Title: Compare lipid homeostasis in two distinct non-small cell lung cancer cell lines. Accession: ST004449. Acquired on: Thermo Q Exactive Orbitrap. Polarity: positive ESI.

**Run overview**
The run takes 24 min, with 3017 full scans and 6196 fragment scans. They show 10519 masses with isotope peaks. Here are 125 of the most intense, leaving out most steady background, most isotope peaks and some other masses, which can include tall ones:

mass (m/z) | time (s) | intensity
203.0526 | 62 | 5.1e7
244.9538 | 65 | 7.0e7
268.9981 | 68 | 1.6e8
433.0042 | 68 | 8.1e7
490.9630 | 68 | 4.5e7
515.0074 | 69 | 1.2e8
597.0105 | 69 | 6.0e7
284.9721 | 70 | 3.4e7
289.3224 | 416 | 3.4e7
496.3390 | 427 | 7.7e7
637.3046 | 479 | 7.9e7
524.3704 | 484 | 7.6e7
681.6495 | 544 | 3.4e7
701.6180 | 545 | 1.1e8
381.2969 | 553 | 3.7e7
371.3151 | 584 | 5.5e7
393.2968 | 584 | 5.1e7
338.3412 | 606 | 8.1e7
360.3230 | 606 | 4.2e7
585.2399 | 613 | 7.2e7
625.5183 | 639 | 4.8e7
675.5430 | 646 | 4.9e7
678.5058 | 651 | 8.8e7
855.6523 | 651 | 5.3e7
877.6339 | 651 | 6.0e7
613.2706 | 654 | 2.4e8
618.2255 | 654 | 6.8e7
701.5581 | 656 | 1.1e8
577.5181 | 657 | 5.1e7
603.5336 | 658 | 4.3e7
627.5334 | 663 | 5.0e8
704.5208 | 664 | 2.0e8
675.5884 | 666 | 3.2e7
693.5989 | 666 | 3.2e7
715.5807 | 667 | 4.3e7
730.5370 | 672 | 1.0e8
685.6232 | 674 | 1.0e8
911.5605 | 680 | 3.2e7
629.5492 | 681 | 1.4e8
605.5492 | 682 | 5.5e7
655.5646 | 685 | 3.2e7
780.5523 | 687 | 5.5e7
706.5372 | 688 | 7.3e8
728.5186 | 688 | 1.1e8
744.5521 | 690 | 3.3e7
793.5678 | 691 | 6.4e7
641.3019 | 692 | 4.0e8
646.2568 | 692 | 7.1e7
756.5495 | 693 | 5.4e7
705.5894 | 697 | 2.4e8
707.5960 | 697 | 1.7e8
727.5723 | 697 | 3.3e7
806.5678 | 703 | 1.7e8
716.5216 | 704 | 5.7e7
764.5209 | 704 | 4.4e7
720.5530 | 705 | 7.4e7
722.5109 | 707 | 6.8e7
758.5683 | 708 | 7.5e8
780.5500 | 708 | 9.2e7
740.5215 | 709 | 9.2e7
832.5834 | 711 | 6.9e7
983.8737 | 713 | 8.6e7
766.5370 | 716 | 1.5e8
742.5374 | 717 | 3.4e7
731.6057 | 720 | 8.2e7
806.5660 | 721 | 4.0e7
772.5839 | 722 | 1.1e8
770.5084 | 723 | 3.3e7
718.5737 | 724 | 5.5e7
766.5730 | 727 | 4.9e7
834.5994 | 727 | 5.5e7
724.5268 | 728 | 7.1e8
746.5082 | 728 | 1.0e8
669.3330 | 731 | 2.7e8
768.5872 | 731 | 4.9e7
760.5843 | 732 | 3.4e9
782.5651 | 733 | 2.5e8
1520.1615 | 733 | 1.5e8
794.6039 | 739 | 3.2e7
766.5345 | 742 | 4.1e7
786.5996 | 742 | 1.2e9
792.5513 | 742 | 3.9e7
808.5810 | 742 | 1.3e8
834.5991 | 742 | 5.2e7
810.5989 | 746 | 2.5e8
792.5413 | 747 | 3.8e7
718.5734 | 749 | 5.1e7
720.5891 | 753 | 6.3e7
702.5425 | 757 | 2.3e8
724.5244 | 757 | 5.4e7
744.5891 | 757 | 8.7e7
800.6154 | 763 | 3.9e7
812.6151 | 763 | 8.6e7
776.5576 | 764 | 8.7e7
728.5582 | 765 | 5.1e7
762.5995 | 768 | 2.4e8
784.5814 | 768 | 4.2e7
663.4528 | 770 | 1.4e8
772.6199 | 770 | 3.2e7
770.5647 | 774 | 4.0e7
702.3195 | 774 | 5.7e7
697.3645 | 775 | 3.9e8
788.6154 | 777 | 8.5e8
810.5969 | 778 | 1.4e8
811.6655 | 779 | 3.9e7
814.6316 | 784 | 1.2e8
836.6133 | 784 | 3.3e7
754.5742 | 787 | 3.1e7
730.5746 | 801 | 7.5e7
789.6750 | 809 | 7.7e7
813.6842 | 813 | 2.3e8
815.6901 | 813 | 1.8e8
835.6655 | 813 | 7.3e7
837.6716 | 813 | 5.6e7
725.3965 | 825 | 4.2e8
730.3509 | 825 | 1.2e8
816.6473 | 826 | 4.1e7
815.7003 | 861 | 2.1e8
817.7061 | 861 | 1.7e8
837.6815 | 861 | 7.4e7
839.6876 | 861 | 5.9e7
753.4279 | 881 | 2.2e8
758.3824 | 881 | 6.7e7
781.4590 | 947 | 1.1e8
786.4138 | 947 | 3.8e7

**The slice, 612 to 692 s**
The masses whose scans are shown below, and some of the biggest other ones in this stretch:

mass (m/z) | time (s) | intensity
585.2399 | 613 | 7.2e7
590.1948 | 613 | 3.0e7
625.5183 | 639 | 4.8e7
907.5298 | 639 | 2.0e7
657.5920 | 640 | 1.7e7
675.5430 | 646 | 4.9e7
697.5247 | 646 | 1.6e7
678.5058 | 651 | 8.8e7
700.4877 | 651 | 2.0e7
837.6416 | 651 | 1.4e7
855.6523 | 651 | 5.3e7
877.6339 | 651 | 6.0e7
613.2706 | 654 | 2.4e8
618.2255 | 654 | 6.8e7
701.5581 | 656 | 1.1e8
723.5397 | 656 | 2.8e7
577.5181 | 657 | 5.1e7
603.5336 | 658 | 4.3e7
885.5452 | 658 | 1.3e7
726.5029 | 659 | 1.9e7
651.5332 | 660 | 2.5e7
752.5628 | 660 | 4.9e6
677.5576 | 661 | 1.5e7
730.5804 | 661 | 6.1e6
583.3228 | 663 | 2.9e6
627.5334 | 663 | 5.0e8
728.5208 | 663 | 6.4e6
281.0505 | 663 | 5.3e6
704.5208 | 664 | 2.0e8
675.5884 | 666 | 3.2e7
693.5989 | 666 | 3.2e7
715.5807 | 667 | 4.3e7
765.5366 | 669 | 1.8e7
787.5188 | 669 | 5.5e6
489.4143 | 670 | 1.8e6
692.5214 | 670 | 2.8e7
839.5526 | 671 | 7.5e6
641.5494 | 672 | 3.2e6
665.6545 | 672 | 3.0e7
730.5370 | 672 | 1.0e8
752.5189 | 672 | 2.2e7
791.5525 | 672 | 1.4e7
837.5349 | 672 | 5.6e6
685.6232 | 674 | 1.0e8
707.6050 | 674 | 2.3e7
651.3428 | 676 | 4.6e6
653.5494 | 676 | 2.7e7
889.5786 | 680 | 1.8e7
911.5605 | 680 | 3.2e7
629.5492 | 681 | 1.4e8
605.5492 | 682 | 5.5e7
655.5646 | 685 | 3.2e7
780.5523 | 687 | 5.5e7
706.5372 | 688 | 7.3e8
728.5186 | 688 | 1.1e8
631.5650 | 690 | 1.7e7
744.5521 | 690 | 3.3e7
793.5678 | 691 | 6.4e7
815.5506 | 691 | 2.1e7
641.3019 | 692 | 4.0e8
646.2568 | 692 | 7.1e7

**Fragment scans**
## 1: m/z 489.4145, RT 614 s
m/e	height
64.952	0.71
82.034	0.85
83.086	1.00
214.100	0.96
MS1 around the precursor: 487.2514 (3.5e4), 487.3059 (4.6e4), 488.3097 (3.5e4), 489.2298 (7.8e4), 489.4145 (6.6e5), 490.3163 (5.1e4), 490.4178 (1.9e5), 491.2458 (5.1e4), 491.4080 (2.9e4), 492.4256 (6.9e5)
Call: Tentative composition C28H57O6+.

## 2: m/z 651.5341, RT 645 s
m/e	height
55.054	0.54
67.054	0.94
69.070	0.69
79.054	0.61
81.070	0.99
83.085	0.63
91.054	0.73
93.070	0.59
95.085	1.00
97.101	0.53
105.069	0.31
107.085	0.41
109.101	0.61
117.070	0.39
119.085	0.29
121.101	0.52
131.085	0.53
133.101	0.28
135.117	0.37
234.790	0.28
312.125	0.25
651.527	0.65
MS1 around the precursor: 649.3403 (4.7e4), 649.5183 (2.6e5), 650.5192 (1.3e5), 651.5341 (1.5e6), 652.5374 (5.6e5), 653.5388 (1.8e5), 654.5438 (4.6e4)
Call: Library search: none. Formula candidates: C43H71O4+, score 0.83. Top candidate: [M+H]+ of C43H70O4. Assuming C43H71O4+: fragment formulas: 135.117 C10H15+, 133.101 C10H13+, 131.085 C10H11+, 121.101 C9H13+, 119.085 C9H11+, 117.070 C9H9+, 109.101 C8H13+, 107.085 C8H11+, 105.069 C8H9+, 97.101 C7H13+, 95.085 C7H11+, 93.070 C7H9+, 91.054 C7H7+, 83.085 C6H11+, 81.070 C6H9+, 79.054 C6H7+, 69.070 C5H9+, 67.054 C5H7+, 55.054 C4H7+.

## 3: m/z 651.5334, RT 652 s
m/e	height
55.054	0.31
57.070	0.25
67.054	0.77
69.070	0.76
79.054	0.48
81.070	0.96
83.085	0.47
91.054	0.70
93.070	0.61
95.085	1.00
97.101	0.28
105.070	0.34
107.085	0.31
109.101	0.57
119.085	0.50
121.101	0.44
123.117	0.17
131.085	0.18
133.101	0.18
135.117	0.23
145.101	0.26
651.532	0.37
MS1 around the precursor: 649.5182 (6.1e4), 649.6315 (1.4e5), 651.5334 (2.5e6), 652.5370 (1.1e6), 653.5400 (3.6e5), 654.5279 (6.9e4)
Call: Tentative composition C43H71O4+.
Annotated peaks:
  55.054 = C4H7+
  57.070 = C4H9+
  67.054 = C5H7+
  69.070 = C5H9+
  79.054 = C6H7+
  81.070 = C6H9+
  83.085 = C6H11+
  91.054 = C7H7+
  93.070 = C7H9+
  95.085 = C7H11+
  97.101 = C7H13+
  105.070 = C8H9+
  107.085 = C8H11+
  109.101 = C8H13+
  119.085 = C9H11+
  121.101 = C9H13+
  123.117 = C9H15+
  131.085 = C10H11+
  133.101 = C10H13+
  135.117 = C10H15+
  145.101 = C11H13+
  651.532 = C43H71O4+ (precursor)

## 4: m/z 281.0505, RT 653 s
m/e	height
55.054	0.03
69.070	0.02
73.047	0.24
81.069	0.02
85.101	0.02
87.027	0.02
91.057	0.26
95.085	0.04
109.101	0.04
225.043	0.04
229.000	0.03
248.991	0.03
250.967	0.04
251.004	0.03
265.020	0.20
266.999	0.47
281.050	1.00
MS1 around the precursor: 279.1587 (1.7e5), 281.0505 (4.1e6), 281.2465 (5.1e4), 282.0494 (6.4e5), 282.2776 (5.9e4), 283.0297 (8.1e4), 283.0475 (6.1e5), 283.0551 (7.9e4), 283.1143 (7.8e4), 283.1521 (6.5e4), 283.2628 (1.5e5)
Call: Likely siloxane background ion.

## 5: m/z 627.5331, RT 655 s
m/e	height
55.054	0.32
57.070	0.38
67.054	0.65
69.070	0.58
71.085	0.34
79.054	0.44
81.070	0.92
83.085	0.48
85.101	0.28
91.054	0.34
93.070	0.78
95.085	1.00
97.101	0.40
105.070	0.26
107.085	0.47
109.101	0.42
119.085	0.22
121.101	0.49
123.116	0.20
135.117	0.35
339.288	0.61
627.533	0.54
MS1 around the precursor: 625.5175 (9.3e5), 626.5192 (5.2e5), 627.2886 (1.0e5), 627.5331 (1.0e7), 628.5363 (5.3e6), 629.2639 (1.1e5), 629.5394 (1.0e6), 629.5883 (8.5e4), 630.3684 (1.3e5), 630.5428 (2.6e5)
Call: Ion C41H71O4+, likely [M+H-H2O]+ of C41H72O5; structure open.
Annotated peaks:
  55.054 = C4H7+
  57.070 = C4H9+
  67.054 = C5H7+
  69.070 = C5H9+
  71.085 = C5H11+
  79.054 = C6H7+
  81.070 = C6H9+
  83.085 = C6H11+
  85.101 = C6H13+
  91.054 = C7H7+
  93.070 = C7H9+
  95.085 = C7H11+
  97.101 = C7H13+
  105.070 = C8H9+
  107.085 = C8H11+
  109.101 = C8H13+
  119.085 = C9H11+
  121.101 = C9H13+
  123.116 = C9H15+
  135.117 = C10H15+
  339.288 = C21H39O3+
  627.533 = C41H71O4+ (precursor)

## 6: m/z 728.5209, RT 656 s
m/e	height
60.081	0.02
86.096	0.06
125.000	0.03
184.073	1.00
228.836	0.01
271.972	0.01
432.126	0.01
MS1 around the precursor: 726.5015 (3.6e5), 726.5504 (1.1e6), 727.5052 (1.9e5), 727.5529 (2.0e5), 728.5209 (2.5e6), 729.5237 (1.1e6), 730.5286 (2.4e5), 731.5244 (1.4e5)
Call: Fragments are those of a phosphatidylcholine. Mass fits PC 32:3, C40H74NO8P, as [M+H]+.
Annotated peaks:
  86.096 = C5H12N+
  184.073 = C5H15NO4P+

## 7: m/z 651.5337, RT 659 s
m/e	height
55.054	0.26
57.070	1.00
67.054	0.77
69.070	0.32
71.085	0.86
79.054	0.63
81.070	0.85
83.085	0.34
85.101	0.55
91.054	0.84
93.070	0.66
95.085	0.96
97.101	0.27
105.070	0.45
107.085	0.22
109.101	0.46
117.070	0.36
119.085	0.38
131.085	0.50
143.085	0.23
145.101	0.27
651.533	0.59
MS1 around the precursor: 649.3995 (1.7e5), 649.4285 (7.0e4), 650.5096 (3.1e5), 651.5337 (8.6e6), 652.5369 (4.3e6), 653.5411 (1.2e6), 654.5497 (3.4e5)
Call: Tentative composition C43H71O4+.
Annotated peaks:
  55.054 = C4H7+
  57.070 = C4H9+
  67.054 = C5H7+
  69.070 = C5H9+
  71.085 = C5H11+
  79.054 = C6H7+
  81.070 = C6H9+
  83.085 = C6H11+
  85.101 = C6H13+
  91.054 = C7H7+
  93.070 = C7H9+
  95.085 = C7H11+
  97.101 = C7H13+
  105.070 = C8H9+
  107.085 = C8H11+
  109.101 = C8H13+
  117.070 = C9H9+
  119.085 = C9H11+
  131.085 = C10H11+
  143.085 = C11H11+
  145.101 = C11H13+
  651.533 = C43H71O4+ (precursor)

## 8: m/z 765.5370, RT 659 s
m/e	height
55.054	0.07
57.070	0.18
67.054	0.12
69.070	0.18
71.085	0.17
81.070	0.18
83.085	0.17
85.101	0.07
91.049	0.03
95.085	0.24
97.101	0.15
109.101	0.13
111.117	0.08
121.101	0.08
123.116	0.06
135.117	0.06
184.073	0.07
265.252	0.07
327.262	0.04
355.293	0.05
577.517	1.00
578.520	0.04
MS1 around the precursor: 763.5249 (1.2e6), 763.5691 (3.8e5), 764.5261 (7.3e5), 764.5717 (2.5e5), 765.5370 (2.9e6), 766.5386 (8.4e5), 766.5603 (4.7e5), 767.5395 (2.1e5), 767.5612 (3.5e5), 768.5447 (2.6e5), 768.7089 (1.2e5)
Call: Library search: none. No confident formula. Fragments with one fitting formula: 135.117 C10H15+, 123.116 C9H15+, 121.101 C9H13+, 111.117 C8H15+, 109.101 C8H13+, 97.101 C7H13+, 95.085 C7H11+, 85.101 C6H13+, 83.085 C6H11+, 81.070 C6H9+, 71.085 C5H11+, 69.070 C5H9+, 67.054 C5H7+, 57.070 C4H9+, 55.054 C4H7+.

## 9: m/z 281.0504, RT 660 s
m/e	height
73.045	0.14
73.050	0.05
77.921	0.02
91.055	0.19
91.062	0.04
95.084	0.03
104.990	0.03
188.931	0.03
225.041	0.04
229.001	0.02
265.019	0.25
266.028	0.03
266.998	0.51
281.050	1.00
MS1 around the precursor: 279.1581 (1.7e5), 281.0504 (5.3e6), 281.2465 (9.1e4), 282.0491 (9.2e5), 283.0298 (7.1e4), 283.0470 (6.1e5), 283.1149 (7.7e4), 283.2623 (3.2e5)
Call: Likely siloxane background ion.

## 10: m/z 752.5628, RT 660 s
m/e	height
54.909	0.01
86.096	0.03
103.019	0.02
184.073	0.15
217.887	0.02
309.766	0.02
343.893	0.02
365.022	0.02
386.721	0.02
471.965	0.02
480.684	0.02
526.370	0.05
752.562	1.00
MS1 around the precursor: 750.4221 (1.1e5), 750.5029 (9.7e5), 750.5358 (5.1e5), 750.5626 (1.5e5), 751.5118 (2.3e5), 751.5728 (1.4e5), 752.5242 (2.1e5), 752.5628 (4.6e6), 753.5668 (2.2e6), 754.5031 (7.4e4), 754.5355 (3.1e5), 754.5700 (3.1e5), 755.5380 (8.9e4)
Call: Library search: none. Formula candidates: C41H79NNaO9+, score 0.15. Fragments with one fitting formula: 86.096 C5H12N+.

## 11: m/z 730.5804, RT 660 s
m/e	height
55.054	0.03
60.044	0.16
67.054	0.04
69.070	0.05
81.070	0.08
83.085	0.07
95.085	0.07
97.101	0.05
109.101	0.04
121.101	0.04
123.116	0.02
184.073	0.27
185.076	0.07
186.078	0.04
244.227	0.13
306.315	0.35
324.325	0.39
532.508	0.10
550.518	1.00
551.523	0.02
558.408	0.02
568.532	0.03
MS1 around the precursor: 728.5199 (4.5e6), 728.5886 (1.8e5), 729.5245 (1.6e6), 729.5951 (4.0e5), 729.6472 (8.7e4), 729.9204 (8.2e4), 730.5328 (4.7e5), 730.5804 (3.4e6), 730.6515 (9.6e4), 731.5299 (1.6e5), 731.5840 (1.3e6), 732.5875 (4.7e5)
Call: Probably HexCer 35:1;O3, C41H79NO9, as [M+H]+.
Annotated peaks:
  60.044 = C2H6NO+
  67.054 = C5H7+
  69.070 = C5H9+
  81.070 = C6H9+
  83.085 = C6H11+
  95.085 = C7H11+
  97.101 = C7H13+
  121.101 = C9H13+
  244.227 = C14H30NO2+
  306.315 = C21H40N+
  324.325 = C21H42NO+
  532.508 = C35H66NO2+ (C6H14O7 lost)
  550.518 = C35H68NO3+ (C6H12O6 lost)

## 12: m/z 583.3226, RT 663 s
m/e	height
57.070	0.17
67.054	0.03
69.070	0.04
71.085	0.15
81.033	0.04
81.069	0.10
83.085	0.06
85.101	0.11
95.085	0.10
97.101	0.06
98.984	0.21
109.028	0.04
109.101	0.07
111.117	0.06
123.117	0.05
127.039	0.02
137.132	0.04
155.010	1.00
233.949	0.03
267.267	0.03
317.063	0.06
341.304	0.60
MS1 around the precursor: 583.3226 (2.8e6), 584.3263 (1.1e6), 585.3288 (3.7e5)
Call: Probably LPI 18:0, C27H53O12P, as [M+H-H2O]+.
Annotated peaks:
  57.070 = C4H9+
  71.085 = C5H11+
  81.033 = C5H5O+
  81.069 = C6H9+
  83.085 = C6H11+
  85.101 = C6H13+
  95.085 = C7H11+
  97.101 = C7H13+
  98.984 = H4O4P+
  109.028 = C6H5O2+
  109.101 = C8H13+
  111.117 = C8H15+
  123.117 = C9H15+
  155.010 = C3H8O5P+
  317.063 = C9H18O10P+
  341.304 = C21H41O3+

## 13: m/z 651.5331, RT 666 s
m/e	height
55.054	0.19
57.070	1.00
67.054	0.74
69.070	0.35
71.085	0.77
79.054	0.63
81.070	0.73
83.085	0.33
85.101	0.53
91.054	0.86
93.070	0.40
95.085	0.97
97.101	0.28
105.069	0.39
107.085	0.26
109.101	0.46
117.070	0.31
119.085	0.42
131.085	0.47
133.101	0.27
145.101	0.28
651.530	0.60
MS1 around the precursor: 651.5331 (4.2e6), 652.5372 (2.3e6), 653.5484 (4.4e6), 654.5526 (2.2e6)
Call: Tentative composition C43H71O4+.
Annotated peaks:
  55.054 = C4H7+
  57.070 = C4H9+
  67.054 = C5H7+
  69.070 = C5H9+
  71.085 = C5H11+
  79.054 = C6H7+
  81.070 = C6H9+
  83.085 = C6H11+
  85.101 = C6H13+
  91.054 = C7H7+
  93.070 = C7H9+
  95.085 = C7H11+
  97.101 = C7H13+
  105.069 = C8H9+
  107.085 = C8H11+
  109.101 = C8H13+
  117.070 = C9H9+
  119.085 = C9H11+
  131.085 = C10H11+
  133.101 = C10H13+
  145.101 = C11H13+
  651.530 = C43H71O4+ (precursor)

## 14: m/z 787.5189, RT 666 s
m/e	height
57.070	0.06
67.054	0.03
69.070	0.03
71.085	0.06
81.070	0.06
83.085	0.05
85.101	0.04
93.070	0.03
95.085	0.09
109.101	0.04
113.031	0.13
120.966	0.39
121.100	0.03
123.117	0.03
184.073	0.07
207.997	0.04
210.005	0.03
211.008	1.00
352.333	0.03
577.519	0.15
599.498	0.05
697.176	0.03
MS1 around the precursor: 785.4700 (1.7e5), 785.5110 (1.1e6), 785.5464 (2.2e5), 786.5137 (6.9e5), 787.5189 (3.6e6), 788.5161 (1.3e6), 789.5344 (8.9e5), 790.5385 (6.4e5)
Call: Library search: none. No confident formula. Fragments with one fitting formula: 95.085 C7H11+, 81.070 C6H9+, 71.085 C5H11+, 57.070 C4H9+.

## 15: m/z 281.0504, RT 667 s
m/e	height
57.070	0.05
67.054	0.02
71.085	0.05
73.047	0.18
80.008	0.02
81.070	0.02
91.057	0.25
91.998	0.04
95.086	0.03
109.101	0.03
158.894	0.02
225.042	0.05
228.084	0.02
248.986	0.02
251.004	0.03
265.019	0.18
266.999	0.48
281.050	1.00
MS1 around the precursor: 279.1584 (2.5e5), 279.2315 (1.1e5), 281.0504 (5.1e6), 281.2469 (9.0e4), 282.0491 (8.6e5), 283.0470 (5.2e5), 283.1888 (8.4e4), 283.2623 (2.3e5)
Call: Likely siloxane background ion.

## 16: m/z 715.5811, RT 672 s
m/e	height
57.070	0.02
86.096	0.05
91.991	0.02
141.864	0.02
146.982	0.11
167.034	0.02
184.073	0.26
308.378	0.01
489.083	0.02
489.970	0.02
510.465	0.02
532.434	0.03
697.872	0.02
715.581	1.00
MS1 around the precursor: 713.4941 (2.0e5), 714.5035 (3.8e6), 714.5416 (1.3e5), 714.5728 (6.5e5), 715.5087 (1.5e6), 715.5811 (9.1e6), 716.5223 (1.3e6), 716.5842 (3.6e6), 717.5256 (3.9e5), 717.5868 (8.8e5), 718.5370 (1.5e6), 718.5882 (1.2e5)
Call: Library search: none. No confident formula. Fragments with one fitting formula: 86.096 C5H12N+, 57.070 C4H9+.

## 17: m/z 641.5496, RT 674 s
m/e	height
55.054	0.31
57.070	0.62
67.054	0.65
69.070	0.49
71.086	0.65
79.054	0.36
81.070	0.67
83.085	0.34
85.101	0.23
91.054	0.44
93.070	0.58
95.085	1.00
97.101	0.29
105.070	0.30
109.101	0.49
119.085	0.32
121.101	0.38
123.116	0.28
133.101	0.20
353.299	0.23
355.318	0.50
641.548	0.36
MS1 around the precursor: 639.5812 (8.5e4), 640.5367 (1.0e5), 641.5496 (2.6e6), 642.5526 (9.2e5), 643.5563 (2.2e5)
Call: Tentative composition C42H73O4+.
Annotated peaks:
  55.054 = C4H7+
  57.070 = C4H9+
  67.054 = C5H7+
  69.070 = C5H9+
  71.086 = C5H11+
  79.054 = C6H7+
  81.070 = C6H9+
  83.085 = C6H11+
  85.101 = C6H13+
  91.054 = C7H7+
  93.070 = C7H9+
  95.085 = C7H11+
  97.101 = C7H13+
  105.070 = C8H9+
  109.101 = C8H13+
  119.085 = C9H11+
  121.101 = C9H13+
  123.116 = C9H15+
  133.101 = C10H13+
  641.548 = C42H73O4+ (precursor)

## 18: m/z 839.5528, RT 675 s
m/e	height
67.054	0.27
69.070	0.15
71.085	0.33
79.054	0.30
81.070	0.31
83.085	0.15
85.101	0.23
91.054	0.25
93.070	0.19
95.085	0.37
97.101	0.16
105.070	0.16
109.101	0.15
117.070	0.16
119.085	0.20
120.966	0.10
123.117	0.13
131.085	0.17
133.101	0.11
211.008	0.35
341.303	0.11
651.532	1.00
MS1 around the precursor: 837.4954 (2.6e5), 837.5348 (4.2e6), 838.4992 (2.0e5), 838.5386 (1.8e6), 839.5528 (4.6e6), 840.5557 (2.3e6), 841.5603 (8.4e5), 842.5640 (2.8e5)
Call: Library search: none. No confident formula. Fragments with one fitting formula: 133.101 C10H13+, 131.085 C10H11+, 123.117 C9H15+, 119.085 C9H11+, 117.070 C9H9+, 109.101 C8H13+, 105.070 C8H9+, 97.101 C7H13+, 95.085 C7H11+, 93.070 C7H9+, 91.054 C7H7+, 85.101 C6H13+, 83.085 C6H11+, 81.070 C6H9+, 79.054 C6H7+, 71.085 C5H11+, 69.070 C5H9+, 67.054 C5H7+.

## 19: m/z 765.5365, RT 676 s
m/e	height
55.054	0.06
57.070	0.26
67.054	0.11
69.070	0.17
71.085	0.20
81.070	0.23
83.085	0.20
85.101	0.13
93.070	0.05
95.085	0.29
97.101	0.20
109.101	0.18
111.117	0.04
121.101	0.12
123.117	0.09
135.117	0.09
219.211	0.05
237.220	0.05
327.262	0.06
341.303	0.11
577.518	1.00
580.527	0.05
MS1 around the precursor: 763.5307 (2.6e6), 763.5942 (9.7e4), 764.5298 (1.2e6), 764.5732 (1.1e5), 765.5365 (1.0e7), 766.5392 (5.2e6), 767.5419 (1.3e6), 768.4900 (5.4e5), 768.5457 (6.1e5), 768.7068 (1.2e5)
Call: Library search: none. No confident formula. Fragments with one fitting formula: 135.117 C10H15+, 123.117 C9H15+, 121.101 C9H13+, 109.101 C8H13+, 97.101 C7H13+, 95.085 C7H11+, 85.101 C6H13+, 83.085 C6H11+, 81.070 C6H9+, 71.085 C5H11+, 69.070 C5H9+, 67.054 C5H7+, 57.070 C4H9+, 55.054 C4H7+.

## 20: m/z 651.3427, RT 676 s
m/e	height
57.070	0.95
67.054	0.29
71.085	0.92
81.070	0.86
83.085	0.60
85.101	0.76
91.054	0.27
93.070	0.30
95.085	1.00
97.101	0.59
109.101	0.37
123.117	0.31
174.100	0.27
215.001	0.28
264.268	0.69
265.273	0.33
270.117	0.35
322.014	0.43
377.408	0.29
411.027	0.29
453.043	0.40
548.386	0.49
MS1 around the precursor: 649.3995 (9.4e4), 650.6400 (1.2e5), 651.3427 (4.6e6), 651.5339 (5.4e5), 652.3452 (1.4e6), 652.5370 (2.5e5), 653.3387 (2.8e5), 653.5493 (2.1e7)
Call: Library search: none. Formula candidates: C30H56N2O9PS+, score 0.29. Fragments with one fitting formula: 123.117 C9H15+, 109.101 C8H13+, 97.101 C7H13+, 95.085 C7H11+, 93.070 C7H9+, 91.054 C7H7+, 85.101 C6H13+, 83.085 C6H11+, 81.070 C6H9+, 71.085 C5H11+, 67.054 C5H7+, 57.070 C4H9+.

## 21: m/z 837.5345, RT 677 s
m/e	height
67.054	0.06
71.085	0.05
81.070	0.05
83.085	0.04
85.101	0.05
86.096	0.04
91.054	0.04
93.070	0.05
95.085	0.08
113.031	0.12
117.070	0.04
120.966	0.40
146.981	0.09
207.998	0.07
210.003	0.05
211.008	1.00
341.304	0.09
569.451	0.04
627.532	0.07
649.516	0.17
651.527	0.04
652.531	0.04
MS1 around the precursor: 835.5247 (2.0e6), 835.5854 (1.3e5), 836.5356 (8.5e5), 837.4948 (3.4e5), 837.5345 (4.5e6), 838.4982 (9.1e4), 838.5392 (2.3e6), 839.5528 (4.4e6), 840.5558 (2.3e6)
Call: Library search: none. No confident formula. Fragments with one fitting formula: 95.085 C7H11+, 67.054 C5H7+.

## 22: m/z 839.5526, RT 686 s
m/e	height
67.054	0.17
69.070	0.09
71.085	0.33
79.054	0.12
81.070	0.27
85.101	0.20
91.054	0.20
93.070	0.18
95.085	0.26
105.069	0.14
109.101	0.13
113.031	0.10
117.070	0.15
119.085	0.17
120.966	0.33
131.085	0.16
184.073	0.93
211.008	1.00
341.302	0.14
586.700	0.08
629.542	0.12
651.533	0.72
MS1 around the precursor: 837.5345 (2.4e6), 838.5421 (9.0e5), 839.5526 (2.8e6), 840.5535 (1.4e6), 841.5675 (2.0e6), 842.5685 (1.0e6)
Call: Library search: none. No confident formula. Fragments with one fitting formula: 131.085 C10H11+, 119.085 C9H11+, 117.070 C9H9+, 109.101 C8H13+, 105.069 C8H9+, 95.085 C7H11+, 93.070 C7H9+, 91.054 C7H7+, 85.101 C6H13+, 81.070 C6H9+, 79.054 C6H7+, 71.085 C5H11+, 69.070 C5H9+, 67.054 C5H7+.

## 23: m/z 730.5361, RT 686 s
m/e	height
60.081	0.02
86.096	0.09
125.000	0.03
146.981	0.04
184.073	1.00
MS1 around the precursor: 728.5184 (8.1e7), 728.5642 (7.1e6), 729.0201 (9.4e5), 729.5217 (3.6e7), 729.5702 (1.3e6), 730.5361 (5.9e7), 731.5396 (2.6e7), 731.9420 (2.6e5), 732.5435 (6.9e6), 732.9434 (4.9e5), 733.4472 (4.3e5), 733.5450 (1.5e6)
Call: Ion C40H77NO8P+, likely [M+H]+ of C40H76NO8P; structure open. Class: Glycerophospholipids.
Annotated peaks:
  86.096 = C5H12N+
  184.073 = C5H15NO4P+

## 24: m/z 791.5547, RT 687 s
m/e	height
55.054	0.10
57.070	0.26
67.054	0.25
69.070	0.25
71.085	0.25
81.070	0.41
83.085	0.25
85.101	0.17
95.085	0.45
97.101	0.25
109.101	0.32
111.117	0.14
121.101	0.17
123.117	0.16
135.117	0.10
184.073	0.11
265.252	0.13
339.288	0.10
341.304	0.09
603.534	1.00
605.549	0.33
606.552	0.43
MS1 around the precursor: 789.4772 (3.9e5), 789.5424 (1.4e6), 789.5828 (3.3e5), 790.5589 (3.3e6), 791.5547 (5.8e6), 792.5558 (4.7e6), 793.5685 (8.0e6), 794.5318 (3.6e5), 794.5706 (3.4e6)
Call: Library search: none. No confident formula. Fragments with one fitting formula: 135.117 C10H15+, 123.117 C9H15+, 121.101 C9H13+, 111.117 C8H15+, 109.101 C8H13+, 97.101 C7H13+, 95.085 C7H11+, 85.101 C6H13+, 83.085 C6H11+, 81.070 C6H9+, 71.085 C5H11+, 69.070 C5H9+, 67.054 C5H7+, 57.070 C4H9+, 55.054 C4H7+.

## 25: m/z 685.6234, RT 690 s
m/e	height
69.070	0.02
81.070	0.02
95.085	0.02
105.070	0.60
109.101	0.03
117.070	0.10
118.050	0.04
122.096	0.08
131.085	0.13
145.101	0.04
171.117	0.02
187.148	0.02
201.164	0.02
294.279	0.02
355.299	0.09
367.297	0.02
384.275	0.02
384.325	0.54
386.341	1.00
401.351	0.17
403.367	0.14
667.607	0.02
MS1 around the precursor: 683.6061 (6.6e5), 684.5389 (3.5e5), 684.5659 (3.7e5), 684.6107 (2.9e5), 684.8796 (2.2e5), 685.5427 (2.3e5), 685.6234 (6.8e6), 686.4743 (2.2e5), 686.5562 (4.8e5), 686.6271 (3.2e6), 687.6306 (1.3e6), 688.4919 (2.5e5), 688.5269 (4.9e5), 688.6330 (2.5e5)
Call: Tentative composition C44H81N2O3+.
Annotated peaks:
  105.070 = C8H9+
  117.070 = C9H9+
  122.096 = C8H12N+
  131.085 = C10H11+
  145.101 = C11H13+
  355.299 = C25H39O+
  384.325 = C26H42NO+
  386.341 = C26H44NO+
  401.351 = C26H45N2O+
  403.367 = C26H47N2O+
Structure candidates for C44H80N2O3 [M+H]+, most likely first:
  CCCCCCCCCCCCCCCCCC(=O)NCc1cccc(CNC(=O)CCCCCCCCCCC(O)CCCCCC)c1, p=15%
  CCCCCCCCCCCCCCCCCC(=O)NCc1ccc(CNC(=O)CCCCCCCCCCC(O)CCCCCC)cc1 (in silico), p=4%
  something else, p=81%

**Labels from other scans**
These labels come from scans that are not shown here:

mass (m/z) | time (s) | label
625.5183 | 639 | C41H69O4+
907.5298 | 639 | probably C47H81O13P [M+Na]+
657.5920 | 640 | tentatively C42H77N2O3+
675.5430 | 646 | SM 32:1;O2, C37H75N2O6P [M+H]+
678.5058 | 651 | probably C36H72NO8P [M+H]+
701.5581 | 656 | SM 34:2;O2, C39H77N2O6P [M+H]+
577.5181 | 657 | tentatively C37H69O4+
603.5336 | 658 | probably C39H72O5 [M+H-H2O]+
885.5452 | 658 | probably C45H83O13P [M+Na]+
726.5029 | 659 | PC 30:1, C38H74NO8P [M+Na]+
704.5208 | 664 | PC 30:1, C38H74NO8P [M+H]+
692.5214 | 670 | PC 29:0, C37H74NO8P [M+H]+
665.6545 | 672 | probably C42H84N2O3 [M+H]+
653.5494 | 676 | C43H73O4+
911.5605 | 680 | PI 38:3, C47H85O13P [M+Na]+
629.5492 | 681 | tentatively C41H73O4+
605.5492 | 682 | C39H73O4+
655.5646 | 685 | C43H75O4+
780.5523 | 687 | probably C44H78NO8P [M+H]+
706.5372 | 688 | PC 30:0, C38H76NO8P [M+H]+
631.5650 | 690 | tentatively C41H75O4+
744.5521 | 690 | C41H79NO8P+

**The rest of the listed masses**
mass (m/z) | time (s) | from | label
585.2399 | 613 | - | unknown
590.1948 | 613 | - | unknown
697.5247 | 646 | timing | probably [M+Na]+ of the molecule that gives 675.5430 (SM 32:1;O2)
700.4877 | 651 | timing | probably [M+Na]+ of the molecule that gives 678.5058 (C36H72NO8P)
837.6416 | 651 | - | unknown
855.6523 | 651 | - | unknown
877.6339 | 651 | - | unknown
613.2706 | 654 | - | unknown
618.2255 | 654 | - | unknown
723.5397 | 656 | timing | probably [M+Na]+ of the molecule that gives 701.5581 (SM 34:2;O2)
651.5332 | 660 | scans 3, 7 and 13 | tentatively C43H71O4+
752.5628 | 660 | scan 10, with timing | probably [M+Na]+ of the molecule that gives 730.5804 (likely HexCer 35:1;O3)
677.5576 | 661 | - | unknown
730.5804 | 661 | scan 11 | likely HexCer 35:1;O3, C41H79NO9 [M+H]+
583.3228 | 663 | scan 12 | likely LPI 18:0, C27H53O12P [M+H-H2O]+
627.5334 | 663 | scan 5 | probably C41H72O5 [M+H-H2O]+
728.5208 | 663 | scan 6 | PC 32:3, C40H74NO8P [M+H]+
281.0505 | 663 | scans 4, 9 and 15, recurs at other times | probably a siloxane background ion (perhaps background, or a peak's tail)
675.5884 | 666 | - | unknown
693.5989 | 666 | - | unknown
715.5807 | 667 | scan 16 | unknown
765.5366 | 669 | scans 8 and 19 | unknown
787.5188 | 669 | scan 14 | unknown
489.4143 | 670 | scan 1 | tentatively C28H57O6+
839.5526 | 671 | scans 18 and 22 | unknown
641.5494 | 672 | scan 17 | tentatively C42H73O4+
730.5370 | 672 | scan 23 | probably C40H76NO8P [M+H]+
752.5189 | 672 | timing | probably [M+Na]+ of the molecule that gives 730.5370 (C40H76NO8P)
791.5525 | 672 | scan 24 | unknown
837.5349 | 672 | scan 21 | unknown
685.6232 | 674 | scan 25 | tentatively C44H81N2O3+
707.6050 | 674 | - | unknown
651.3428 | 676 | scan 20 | unknown
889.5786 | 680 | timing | probably [M+H]+ of the molecule that gives 911.5605 (PI 38:3)
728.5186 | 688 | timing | probably [M+Na]+ of the molecule that gives 706.5372 (PC 30:0)
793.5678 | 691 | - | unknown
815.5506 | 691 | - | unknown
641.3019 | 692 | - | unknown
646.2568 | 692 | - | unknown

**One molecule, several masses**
- At 646 s, 2 masses probably come from one molecule, SM 32:1;O2 (C37H75N2O6P): 675.5430 [M+H]+ and 697.5247 [M+Na]+.
- At 651 s, 2 masses probably come from one molecule, C36H72NO8P: 678.5058 [M+H]+ and 700.4877 [M+Na]+.
- At 656 s, 2 masses probably come from one molecule, SM 34:2;O2 (C39H77N2O6P): 701.5581 [M+H]+ and 723.5397 [M+Na]+.
- At 661 s, 2 masses probably come from one molecule, likely HexCer 35:1;O3 (C41H79NO9): 730.5804 [M+H]+ and 752.5628 [M+Na]+.
- At 672 s, 2 masses probably come from one molecule, C40H76NO8P: 730.5370 [M+H]+ and 752.5189 [M+Na]+.
- At 680 s, 2 masses probably come from one molecule, PI 38:3 (C47H85O13P): 911.5605 [M+Na]+ and 889.5786 [M+H]+.
- At 688 s, 2 masses probably come from one molecule, PC 30:0 (C38H76NO8P): 706.5372 [M+H]+ and 728.5186 [M+Na]+.